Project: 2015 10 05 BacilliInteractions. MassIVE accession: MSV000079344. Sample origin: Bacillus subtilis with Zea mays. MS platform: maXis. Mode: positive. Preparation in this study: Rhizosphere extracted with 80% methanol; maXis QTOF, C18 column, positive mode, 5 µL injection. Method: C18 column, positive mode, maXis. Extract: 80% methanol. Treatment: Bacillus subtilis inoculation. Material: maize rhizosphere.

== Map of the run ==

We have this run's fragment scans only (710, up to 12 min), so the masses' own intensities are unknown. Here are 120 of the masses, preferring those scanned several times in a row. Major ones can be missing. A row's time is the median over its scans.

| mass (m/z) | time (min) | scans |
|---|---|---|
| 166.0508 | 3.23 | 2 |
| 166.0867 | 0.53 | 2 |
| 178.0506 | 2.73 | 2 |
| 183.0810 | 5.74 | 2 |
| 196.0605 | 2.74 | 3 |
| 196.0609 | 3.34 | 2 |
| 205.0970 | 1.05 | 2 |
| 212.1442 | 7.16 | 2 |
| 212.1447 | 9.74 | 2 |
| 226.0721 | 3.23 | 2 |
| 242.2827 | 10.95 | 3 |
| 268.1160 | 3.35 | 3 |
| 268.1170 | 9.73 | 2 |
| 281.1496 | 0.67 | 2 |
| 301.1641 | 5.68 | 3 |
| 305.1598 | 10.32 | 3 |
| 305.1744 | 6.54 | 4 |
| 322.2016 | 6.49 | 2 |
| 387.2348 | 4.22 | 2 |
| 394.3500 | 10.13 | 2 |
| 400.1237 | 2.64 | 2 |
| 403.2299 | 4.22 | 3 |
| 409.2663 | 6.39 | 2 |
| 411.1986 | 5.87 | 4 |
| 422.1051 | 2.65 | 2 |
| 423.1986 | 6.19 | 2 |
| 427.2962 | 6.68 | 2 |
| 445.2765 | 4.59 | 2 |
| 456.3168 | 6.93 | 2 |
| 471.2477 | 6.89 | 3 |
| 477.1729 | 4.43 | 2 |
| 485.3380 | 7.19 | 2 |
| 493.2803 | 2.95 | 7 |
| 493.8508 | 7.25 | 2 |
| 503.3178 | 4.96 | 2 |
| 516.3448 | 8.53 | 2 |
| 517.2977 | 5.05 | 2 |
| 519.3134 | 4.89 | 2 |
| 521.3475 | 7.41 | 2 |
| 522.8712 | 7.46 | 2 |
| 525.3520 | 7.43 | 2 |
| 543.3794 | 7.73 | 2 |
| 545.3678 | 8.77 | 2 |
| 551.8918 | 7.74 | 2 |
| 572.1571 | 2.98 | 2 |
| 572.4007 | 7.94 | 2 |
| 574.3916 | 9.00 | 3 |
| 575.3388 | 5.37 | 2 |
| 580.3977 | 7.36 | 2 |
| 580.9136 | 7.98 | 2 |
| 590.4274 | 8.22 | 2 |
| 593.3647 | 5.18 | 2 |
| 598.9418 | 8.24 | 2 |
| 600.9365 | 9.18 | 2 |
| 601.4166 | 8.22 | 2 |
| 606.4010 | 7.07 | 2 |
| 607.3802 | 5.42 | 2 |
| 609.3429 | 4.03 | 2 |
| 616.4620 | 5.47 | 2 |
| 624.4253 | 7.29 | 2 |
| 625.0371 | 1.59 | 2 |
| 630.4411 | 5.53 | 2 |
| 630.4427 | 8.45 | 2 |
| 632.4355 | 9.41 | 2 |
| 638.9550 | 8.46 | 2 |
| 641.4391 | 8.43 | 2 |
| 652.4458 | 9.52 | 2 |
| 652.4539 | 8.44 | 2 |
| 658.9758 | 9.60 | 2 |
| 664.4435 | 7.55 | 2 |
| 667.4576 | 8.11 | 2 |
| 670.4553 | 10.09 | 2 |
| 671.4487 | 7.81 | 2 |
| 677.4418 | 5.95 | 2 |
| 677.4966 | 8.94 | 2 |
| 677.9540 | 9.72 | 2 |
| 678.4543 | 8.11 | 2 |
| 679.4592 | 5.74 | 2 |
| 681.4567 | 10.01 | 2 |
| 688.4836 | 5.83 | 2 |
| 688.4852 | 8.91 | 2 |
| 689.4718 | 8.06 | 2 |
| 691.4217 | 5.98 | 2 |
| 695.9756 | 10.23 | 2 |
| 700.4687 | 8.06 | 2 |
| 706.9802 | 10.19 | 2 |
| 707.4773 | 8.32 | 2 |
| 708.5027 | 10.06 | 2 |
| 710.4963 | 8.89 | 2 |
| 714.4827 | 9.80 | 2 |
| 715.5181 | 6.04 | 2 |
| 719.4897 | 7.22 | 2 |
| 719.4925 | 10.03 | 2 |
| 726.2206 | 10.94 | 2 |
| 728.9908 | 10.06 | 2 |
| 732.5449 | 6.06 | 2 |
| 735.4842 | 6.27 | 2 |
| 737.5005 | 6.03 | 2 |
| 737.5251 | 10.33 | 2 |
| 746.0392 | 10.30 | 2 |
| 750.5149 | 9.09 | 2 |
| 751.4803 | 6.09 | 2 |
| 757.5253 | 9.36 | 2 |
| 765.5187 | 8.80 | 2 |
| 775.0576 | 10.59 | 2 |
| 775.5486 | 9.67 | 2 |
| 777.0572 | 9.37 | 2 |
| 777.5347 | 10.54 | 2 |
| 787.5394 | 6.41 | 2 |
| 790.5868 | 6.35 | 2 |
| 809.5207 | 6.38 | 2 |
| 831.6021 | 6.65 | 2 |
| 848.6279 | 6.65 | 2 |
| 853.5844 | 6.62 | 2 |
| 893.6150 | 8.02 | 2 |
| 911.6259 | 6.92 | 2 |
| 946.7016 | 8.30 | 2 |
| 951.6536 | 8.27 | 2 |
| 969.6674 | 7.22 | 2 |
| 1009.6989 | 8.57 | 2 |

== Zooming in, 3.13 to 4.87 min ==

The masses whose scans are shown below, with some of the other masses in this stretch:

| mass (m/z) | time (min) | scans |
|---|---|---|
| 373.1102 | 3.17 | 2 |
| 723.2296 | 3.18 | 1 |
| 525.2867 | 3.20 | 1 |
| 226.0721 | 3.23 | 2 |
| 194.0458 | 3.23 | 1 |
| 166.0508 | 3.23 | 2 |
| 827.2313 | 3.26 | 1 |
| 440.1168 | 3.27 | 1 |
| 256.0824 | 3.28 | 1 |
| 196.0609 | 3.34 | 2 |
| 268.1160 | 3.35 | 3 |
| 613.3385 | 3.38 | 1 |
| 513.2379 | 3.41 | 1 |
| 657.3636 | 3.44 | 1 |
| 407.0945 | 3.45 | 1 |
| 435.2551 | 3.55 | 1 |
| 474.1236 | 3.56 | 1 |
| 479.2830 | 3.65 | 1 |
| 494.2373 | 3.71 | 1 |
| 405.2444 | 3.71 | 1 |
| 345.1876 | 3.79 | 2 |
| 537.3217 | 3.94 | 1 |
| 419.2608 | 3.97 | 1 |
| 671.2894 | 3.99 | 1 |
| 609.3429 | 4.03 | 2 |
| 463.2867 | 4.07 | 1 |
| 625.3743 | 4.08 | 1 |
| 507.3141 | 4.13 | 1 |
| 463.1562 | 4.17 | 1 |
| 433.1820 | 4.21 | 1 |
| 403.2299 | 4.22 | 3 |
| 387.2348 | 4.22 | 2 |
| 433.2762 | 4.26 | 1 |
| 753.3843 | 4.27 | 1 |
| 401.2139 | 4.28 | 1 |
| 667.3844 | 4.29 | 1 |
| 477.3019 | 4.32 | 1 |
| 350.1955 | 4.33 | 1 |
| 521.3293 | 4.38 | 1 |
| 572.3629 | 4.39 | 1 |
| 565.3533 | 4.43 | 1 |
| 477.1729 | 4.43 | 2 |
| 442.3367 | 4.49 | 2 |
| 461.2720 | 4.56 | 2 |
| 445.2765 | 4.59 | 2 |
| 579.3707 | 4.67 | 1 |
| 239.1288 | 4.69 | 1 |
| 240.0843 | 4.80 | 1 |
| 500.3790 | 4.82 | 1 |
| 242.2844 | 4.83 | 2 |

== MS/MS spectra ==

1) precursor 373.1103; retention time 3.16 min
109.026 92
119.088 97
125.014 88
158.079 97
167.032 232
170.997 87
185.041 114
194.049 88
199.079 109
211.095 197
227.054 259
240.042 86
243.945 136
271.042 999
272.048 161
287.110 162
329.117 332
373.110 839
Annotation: Ion formula probably C14H22NaO10+.
Peaks:
  373.110 = C14H22NaO10+ (precursor)
  287.110 = C11H20NaO7+
  271.042 = C9H12NaO8+
  227.054 = C8H12NaO6+
  211.095 = C9H16NaO4+
  185.041 = C6H10NaO5+
  167.032 = C6H8NaO4+
  109.026 = C4H6NaO2+

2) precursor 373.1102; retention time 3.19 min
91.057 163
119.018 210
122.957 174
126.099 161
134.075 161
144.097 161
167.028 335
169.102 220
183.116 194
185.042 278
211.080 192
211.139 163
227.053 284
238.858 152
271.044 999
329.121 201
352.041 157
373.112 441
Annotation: Ion formula probably C14H22NaO10+. This scan alone may not settle the call.

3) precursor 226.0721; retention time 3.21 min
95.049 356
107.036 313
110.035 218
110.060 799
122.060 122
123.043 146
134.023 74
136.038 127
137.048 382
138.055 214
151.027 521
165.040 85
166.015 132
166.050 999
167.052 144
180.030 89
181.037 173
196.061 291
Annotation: C10H12NO5+; most likely C10H11NO5 as [M+H]+. No structure assigned.
Peaks:
  196.061 = C9H10NO4+
  180.030 = C8H6NO4+
  166.050 = C8H8NO3+
  166.015 = C7H4NO4+
  138.055 = C7H8NO2+
  134.023 = C7H4NO2+
  123.043 = C7H7O2+
  122.060 = C7H8NO+
  110.060 = C6H8NO+
  95.049 = C6H7O+

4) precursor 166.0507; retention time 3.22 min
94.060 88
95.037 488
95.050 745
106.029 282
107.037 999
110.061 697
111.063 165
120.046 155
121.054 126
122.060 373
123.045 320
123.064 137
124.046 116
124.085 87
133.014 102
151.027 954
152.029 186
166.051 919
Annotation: The ion is C8H8NO3+.
Peaks:
  166.051 = C8H8NO3+ (precursor)
  123.045 = C7H7O2+
  122.060 = C7H8NO+
  110.061 = C6H8NO+
  106.029 = C6H4NO+
  95.050 = C6H7O+

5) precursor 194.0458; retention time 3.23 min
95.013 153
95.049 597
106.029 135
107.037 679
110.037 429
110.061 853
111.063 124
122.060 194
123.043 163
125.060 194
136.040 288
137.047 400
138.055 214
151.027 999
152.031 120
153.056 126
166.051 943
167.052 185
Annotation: The ion is C9H8NO4+.
Chance of each structure:
  0.22 DIMBOA, COc1ccc2c(c1)OC(O)C(=O)N2O as [M+H-H2O]+
  0.04 4-methoxy-2-oxo-3H-1,3-benzoxazole-7-carbaldehyde, COc1ccc(C=O)c2oc(=O)[nH]c12 as [M+H]+
  0.03 7-methoxy-4H-1,4-benzoxazine-2,3-dione, COc1ccc2[nH]c(=O)c(=O)oc2c1 as [M+H]+
  0.71 none of these
Peaks:
  166.051 = C8H8NO3+
  138.055 = C7H8NO2+
  136.040 = C7H6NO2+
  123.043 = C7H7O2+
  122.060 = C7H8NO+
  110.061 = C6H8NO+
  106.029 = C6H4NO+
  95.049 = C6H7O+
  95.013 = C5H3O2+

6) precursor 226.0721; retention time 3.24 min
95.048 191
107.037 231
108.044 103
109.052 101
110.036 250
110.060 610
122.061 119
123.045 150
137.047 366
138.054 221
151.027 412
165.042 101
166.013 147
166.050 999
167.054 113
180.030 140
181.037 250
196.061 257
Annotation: C10H12NO5+; most likely C10H11NO5 as [M+H]+. No structure assigned.
Peaks:
  196.061 = C9H10NO4+
  180.030 = C8H6NO4+
  166.050 = C8H8NO3+
  166.013 = C7H4NO4+
  138.054 = C7H8NO2+
  123.045 = C7H7O2+
  122.061 = C7H8NO+
  110.060 = C6H8NO+
  108.044 = C6H6NO+

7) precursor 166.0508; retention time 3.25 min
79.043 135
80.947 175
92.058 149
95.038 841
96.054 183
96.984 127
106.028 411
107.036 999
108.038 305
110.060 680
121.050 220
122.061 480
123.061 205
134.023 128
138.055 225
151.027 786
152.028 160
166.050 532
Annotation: C8H8NO3+; most likely C8H7NO3 as [M+H]+. No structure assigned.
Chance of each structure for C8H7NO3 [M+H]+:
  0.16 Coixol, COc1ccc2nc(O)oc2c1
  0.04 5-Pyridoxolactone, Cc1ncc2c(c1O)COC2=O
  0.80 none of these
Peaks:
  166.050 = C8H8NO3+ (precursor)
  138.055 = C7H8NO2+
  134.023 = C7H4NO2+
  122.061 = C7H8NO+
  110.060 = C6H8NO+
  106.028 = C6H4NO+

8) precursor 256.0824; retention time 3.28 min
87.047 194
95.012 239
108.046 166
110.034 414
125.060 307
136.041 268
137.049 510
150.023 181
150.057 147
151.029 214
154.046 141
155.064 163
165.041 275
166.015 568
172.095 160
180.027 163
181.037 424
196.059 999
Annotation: Ion formula probably C11H14NO6+. Much of the strong signal is not assigned to this ion.

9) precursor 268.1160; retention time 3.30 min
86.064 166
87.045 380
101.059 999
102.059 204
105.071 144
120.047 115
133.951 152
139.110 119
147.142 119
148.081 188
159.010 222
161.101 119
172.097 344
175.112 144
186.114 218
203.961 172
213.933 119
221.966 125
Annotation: Small ions: 105.071 C8H9+, 87.045 C4H7O2+. Tentative formulas, best first: C13H18NO5+ 0.12. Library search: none.

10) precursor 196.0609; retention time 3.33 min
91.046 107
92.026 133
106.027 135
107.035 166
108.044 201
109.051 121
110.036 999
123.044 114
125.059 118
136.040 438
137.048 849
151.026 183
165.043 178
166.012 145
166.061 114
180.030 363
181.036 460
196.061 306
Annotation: Ion formula probably C9H10NO4+.
Peaks:
  196.061 = C9H10NO4+ (precursor)
  180.030 = C8H6NO4+
  166.012 = C7H4NO4+
  136.040 = C7H6NO2+
  125.059 = C7H9O2+
  123.044 = C7H7O2+
  108.044 = C6H6NO+
  107.035 = C3H7O4+

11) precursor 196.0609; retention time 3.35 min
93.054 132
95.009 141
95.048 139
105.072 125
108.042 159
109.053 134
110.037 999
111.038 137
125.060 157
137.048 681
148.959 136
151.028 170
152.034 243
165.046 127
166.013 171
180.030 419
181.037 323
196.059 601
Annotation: C9H10NO4+; most likely C9H9NO4 as [M+H]+. No structure assigned.
Chance of each structure for C9H9NO4 [M+H]+:
  0.31 5,6-dimethoxy-3H-1,3-benzoxazol-2-one, COc1cc2[nH]c(=O)oc2cc1OC
  0.14 2-Hydroxy-6,7-dimethoxybenzoxazole, COc1ccc2[nH]c(=O)oc2c1OC
  0.06 4,5-dimethoxy-3H-1,3-benzoxazol-2-one, COc1ccc2oc(=O)[nH]c2c1OC
  0.49 none of these
Peaks:
  196.059 = C9H10NO4+ (precursor)
  180.030 = C8H6NO4+
  166.013 = C7H4NO4+
  152.034 = C7H6NO3+
  125.060 = C7H9O2+
  95.048 = C6H7O+

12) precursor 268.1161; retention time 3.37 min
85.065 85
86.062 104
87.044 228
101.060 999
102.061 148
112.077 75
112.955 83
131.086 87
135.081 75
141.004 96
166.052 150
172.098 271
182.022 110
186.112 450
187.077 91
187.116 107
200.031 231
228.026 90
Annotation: Small ions: 131.086 C10H11+, 112.077 C6H10NO+, 87.044 C4H7O2+. Tentative formulas, best first: C13H18NO5+ 0.19. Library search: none.

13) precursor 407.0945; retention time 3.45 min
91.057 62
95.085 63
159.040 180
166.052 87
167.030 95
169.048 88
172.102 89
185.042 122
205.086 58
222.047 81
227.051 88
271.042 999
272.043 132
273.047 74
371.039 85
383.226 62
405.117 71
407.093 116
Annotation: Ion formula probably C17H20NaO10+.
Peaks:
  407.093 = C17H20NaO10+ (precursor)
  271.042 = C9H12NaO8+
  227.051 = C8H12NaO6+
  205.086 = C12H13O3+
  185.042 = C6H10NaO5+
  169.048 = C6H10NaO4+
  167.030 = C6H8NaO4+
  95.085 = C7H11+

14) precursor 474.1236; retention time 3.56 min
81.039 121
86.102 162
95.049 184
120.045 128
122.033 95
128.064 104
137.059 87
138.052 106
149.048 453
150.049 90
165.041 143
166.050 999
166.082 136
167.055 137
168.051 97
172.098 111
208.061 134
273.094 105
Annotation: Ion formula probably C19H24NO13+.
Peaks:
  208.061 = C10H10NO4+
  172.098 = C8H14NO3+
  168.051 = C4H10NO6+
  166.050 = C8H8NO3+
  165.041 = C5H9O6+
  137.059 = C8H9O2+
  120.045 = C7H6NO+
  95.049 = C6H7O+

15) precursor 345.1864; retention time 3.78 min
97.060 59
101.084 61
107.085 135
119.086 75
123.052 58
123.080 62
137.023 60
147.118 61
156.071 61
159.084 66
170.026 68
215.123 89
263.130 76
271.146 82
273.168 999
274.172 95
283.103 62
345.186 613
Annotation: Small ions: 147.118 C11H15+, 119.086 C9H11+. No confident formula. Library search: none.

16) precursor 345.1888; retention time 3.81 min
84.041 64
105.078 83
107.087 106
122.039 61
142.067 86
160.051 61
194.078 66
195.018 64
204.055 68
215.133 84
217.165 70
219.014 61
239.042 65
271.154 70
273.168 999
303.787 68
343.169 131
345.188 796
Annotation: Small ions: 107.087 C8H11+. No confident formula. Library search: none.

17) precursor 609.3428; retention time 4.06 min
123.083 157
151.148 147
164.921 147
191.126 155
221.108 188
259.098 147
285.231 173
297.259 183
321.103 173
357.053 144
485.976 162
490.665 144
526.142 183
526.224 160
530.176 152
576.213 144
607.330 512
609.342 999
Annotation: Small ions: 151.148 C11H19+. No confident formula. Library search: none.

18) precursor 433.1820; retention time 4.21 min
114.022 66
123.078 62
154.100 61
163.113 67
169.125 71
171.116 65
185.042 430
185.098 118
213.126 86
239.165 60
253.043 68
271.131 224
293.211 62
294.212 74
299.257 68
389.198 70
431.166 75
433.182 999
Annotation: Ion formula probably C21H30NaO8+.

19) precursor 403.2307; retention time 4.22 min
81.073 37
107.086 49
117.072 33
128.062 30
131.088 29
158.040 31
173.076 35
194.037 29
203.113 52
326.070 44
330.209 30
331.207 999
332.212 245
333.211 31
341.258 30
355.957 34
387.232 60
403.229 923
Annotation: Ion formula probably C18H36NaO8+. This scan alone may not settle the call.
Peaks:
  403.229 = C18H36NaO8+ (precursor)
  331.207 = C15H32NaO6+
  107.086 = C8H11+

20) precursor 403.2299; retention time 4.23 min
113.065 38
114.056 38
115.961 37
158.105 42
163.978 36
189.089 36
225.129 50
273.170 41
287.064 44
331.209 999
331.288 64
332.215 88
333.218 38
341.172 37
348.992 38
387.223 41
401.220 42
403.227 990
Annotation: Ion formula probably C18H36NaO8+. This scan alone may not settle the call.
Peaks:
  331.209 = C15H32NaO6+

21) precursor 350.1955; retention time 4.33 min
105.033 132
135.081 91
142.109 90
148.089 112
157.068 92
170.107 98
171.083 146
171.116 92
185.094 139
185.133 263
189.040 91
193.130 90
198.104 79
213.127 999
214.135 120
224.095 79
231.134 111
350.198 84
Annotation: Ion formula probably C19H28NO5+.
Chance of each structure for C19H24O5 [M+NH4]+:
  0.15 CC(=O)OCCc1c(C)cc2c(c1C)C(=O)C(C)(C)C2OC(C)=O
  0.08 CC(=O)OCCc1c(C)cc2c(c1C)C(OC(C)=O)C(C)(C)C2=O
  0.77 none of these
Peaks:
  350.198 = C19H28NO5+ (precursor)
  213.127 = C15H17O+
  185.133 = C14H17+
  171.116 = C13H15+
  135.081 = C9H11O+
  105.033 = C7H5O+

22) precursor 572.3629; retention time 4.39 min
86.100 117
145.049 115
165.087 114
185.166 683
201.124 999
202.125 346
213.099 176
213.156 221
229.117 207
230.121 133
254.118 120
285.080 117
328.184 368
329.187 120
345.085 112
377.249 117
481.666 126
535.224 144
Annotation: Ion formula probably C27H50N5O8+.
Chance of each structure for C27H49N5O8 [M+H]+:
  0.21 CCC(C)C(N)C(=O)NC(C(=O)NC(CC(=O)O)C(=O)NC(C(=O)NC(C(=O)O)C(C)CC)C(C)CC)C(C)C
  0.05 CC(C)CC(N)C(=O)NC(C(=O)NC(CC(=O)O)C(=O)NC(CC(C)C)C(=O)NC(CC(C)C)C(=O)O)C(C)C
  0.03 CCC(C)C(NC(=O)C(NC(=O)C(CC(=O)O)NC(=O)C(NC(=O)C(N)CC(C)C)C(C)C)C(C)CC)C(=O)O (in silico)
  0.71 none of these
Peaks:
  328.184 = C10H26N5O7+
  254.118 = C16H16NO2+
  201.124 = C9H17N2O3+
  185.166 = C10H21N2O+
  165.087 = C5H13N2O4+
  145.049 = C6H9O4+

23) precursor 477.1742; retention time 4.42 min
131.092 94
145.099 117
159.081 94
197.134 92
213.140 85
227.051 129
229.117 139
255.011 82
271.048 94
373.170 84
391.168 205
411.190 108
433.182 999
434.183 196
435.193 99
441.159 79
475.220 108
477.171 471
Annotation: Ion formula probably C22H30NaO10+. This scan alone may not settle the call.
Peaks:
  477.171 = C22H30NaO10+ (precursor)
  433.182 = C21H30NaO8+
  255.011 = C8H8NaO8+
  227.051 = C8H12NaO6+
  197.134 = C15H17+
  159.081 = C11H11O+

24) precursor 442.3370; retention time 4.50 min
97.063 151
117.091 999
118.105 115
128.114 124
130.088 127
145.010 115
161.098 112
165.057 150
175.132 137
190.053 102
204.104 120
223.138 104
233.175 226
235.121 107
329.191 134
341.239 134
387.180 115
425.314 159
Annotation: [M+NH4]+ of C21H44O8; best candidate, uncertain: PPG (7), CC(O)COC(C)COC(C)COC(C)COC(C)COC(C)COC(C)CO.

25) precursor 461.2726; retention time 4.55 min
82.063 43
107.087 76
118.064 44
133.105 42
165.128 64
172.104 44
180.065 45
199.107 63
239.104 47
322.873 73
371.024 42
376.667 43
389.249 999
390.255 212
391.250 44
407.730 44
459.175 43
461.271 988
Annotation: C21H42NaO9+; most likely C21H42O9 as [M+Na]+. No structure assigned. This scan alone may not settle the call.
Chance of each structure for C21H42O9 [M+Na]+:
  0.17 CC(O)COC(C)COC(C)COC(C)COC(C)COC(C)COCCC(=O)O
  0.08 CC(O)COC(C)COC(C)COC(C)COC(C)COC(C)COC(C)C(=O)O (in silico)
  0.75 none of these
Peaks:
  461.271 = C21H42NaO9+ (precursor)
  389.249 = C18H38NaO7+
  165.128 = C11H17O+

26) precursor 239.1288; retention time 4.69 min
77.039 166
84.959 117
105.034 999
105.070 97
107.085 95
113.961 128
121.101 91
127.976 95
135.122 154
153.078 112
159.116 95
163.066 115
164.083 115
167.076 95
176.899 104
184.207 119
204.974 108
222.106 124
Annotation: Small ions: 121.101 C9H13+, 105.070 C8H9+, 77.039 C6H5+. Tentative formulas, best first: C13H19O4+ 0.20. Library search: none.

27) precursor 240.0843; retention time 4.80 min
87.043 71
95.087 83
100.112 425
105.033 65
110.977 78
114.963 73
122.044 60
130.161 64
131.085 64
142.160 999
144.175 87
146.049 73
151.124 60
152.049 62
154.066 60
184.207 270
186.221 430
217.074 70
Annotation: Small ions: 100.112 C6H14N+, 87.043 C4H7O2+. No confident formula. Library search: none.

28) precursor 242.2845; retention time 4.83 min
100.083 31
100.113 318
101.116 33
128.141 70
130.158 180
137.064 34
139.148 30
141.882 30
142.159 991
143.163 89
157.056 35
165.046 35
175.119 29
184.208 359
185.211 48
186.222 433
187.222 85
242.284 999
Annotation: The ion is C16H36N+. Likely class: Organonitrogen compounds. This scan alone may not settle the call.
Peaks:
  242.284 = C16H36N+ (precursor)
  186.222 = C12H28N+
  142.159 = C9H20N+
  130.158 = C8H20N+
  100.113 = C6H14N+

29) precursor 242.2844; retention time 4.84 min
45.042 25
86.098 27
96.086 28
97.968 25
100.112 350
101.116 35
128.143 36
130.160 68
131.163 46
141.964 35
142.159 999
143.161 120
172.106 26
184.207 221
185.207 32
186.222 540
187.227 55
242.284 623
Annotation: [M]+ of C16H36N; best candidate, uncertain: Tetrabutylammonium, CCCC[N+](CCCC)(CCCC)CCCC.
Chance of each structure for C16H36N [M]+:
  0.59 Tetrabutylammonium, CCCC[N+](CCCC)(CCCC)CCCC
  0.41 none of these
Peaks:
  242.284 = C16H36N+ (precursor)
  186.222 = C12H28N+
  184.207 = C12H26N+
  142.159 = C9H20N+
  130.160 = C8H20N+
  100.112 = C6H14N+

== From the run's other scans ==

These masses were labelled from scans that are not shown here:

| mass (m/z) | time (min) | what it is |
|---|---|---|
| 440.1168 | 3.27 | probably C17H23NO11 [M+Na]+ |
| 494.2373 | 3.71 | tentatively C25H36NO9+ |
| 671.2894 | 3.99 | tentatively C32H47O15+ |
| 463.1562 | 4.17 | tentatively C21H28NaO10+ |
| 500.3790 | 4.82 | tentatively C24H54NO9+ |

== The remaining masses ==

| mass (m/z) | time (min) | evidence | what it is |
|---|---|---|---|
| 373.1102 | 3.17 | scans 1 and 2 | tentatively C14H22NaO10+ |
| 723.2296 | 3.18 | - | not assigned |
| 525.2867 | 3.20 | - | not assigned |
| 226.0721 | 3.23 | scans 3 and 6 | probably C10H11NO5 [M+H]+ |
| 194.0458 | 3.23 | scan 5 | C9H8NO4+ |
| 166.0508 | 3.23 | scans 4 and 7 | probably C8H7NO3 [M+H]+ |
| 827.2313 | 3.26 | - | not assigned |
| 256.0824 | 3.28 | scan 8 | tentatively C11H14NO6+ (the spectrum may be mixed) |
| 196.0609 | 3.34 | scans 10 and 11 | probably C9H9NO4 [M+H]+ |
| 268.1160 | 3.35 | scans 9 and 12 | not assigned |
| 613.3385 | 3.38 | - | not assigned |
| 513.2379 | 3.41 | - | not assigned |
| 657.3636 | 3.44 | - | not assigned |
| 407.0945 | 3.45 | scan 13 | tentatively C17H20NaO10+ |
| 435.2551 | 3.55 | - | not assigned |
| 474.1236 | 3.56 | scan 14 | tentatively C19H24NO13+ |
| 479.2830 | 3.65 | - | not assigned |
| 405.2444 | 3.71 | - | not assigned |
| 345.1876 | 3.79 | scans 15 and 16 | not assigned |
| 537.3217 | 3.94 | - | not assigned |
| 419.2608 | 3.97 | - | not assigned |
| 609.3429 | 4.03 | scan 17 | not assigned |
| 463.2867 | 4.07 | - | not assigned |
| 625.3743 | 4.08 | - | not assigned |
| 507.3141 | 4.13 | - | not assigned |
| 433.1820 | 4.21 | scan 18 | tentatively C21H30NaO8+ |
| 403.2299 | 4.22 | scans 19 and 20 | tentatively C18H36NaO8+ |
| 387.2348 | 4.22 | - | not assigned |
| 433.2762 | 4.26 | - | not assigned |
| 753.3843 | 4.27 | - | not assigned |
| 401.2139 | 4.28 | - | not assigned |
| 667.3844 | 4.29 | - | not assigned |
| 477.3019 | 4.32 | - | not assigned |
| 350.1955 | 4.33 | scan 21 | tentatively C19H28NO5+ |
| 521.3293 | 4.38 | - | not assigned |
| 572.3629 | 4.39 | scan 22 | tentatively C27H50N5O8+ |
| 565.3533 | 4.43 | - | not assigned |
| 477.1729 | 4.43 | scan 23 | tentatively C22H30NaO10+ |
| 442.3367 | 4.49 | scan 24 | tentatively PPG (7), C21H44O8 [M+NH4]+, usually a lab contaminant |
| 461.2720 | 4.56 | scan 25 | probably C21H42O9 [M+Na]+ |
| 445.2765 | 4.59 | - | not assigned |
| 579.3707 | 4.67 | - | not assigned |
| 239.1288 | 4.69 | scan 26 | not assigned |
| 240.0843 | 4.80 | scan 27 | not assigned |
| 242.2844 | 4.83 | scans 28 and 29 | tentatively Tetrabutylammonium, C16H36N [M]+, usually a lab contaminant |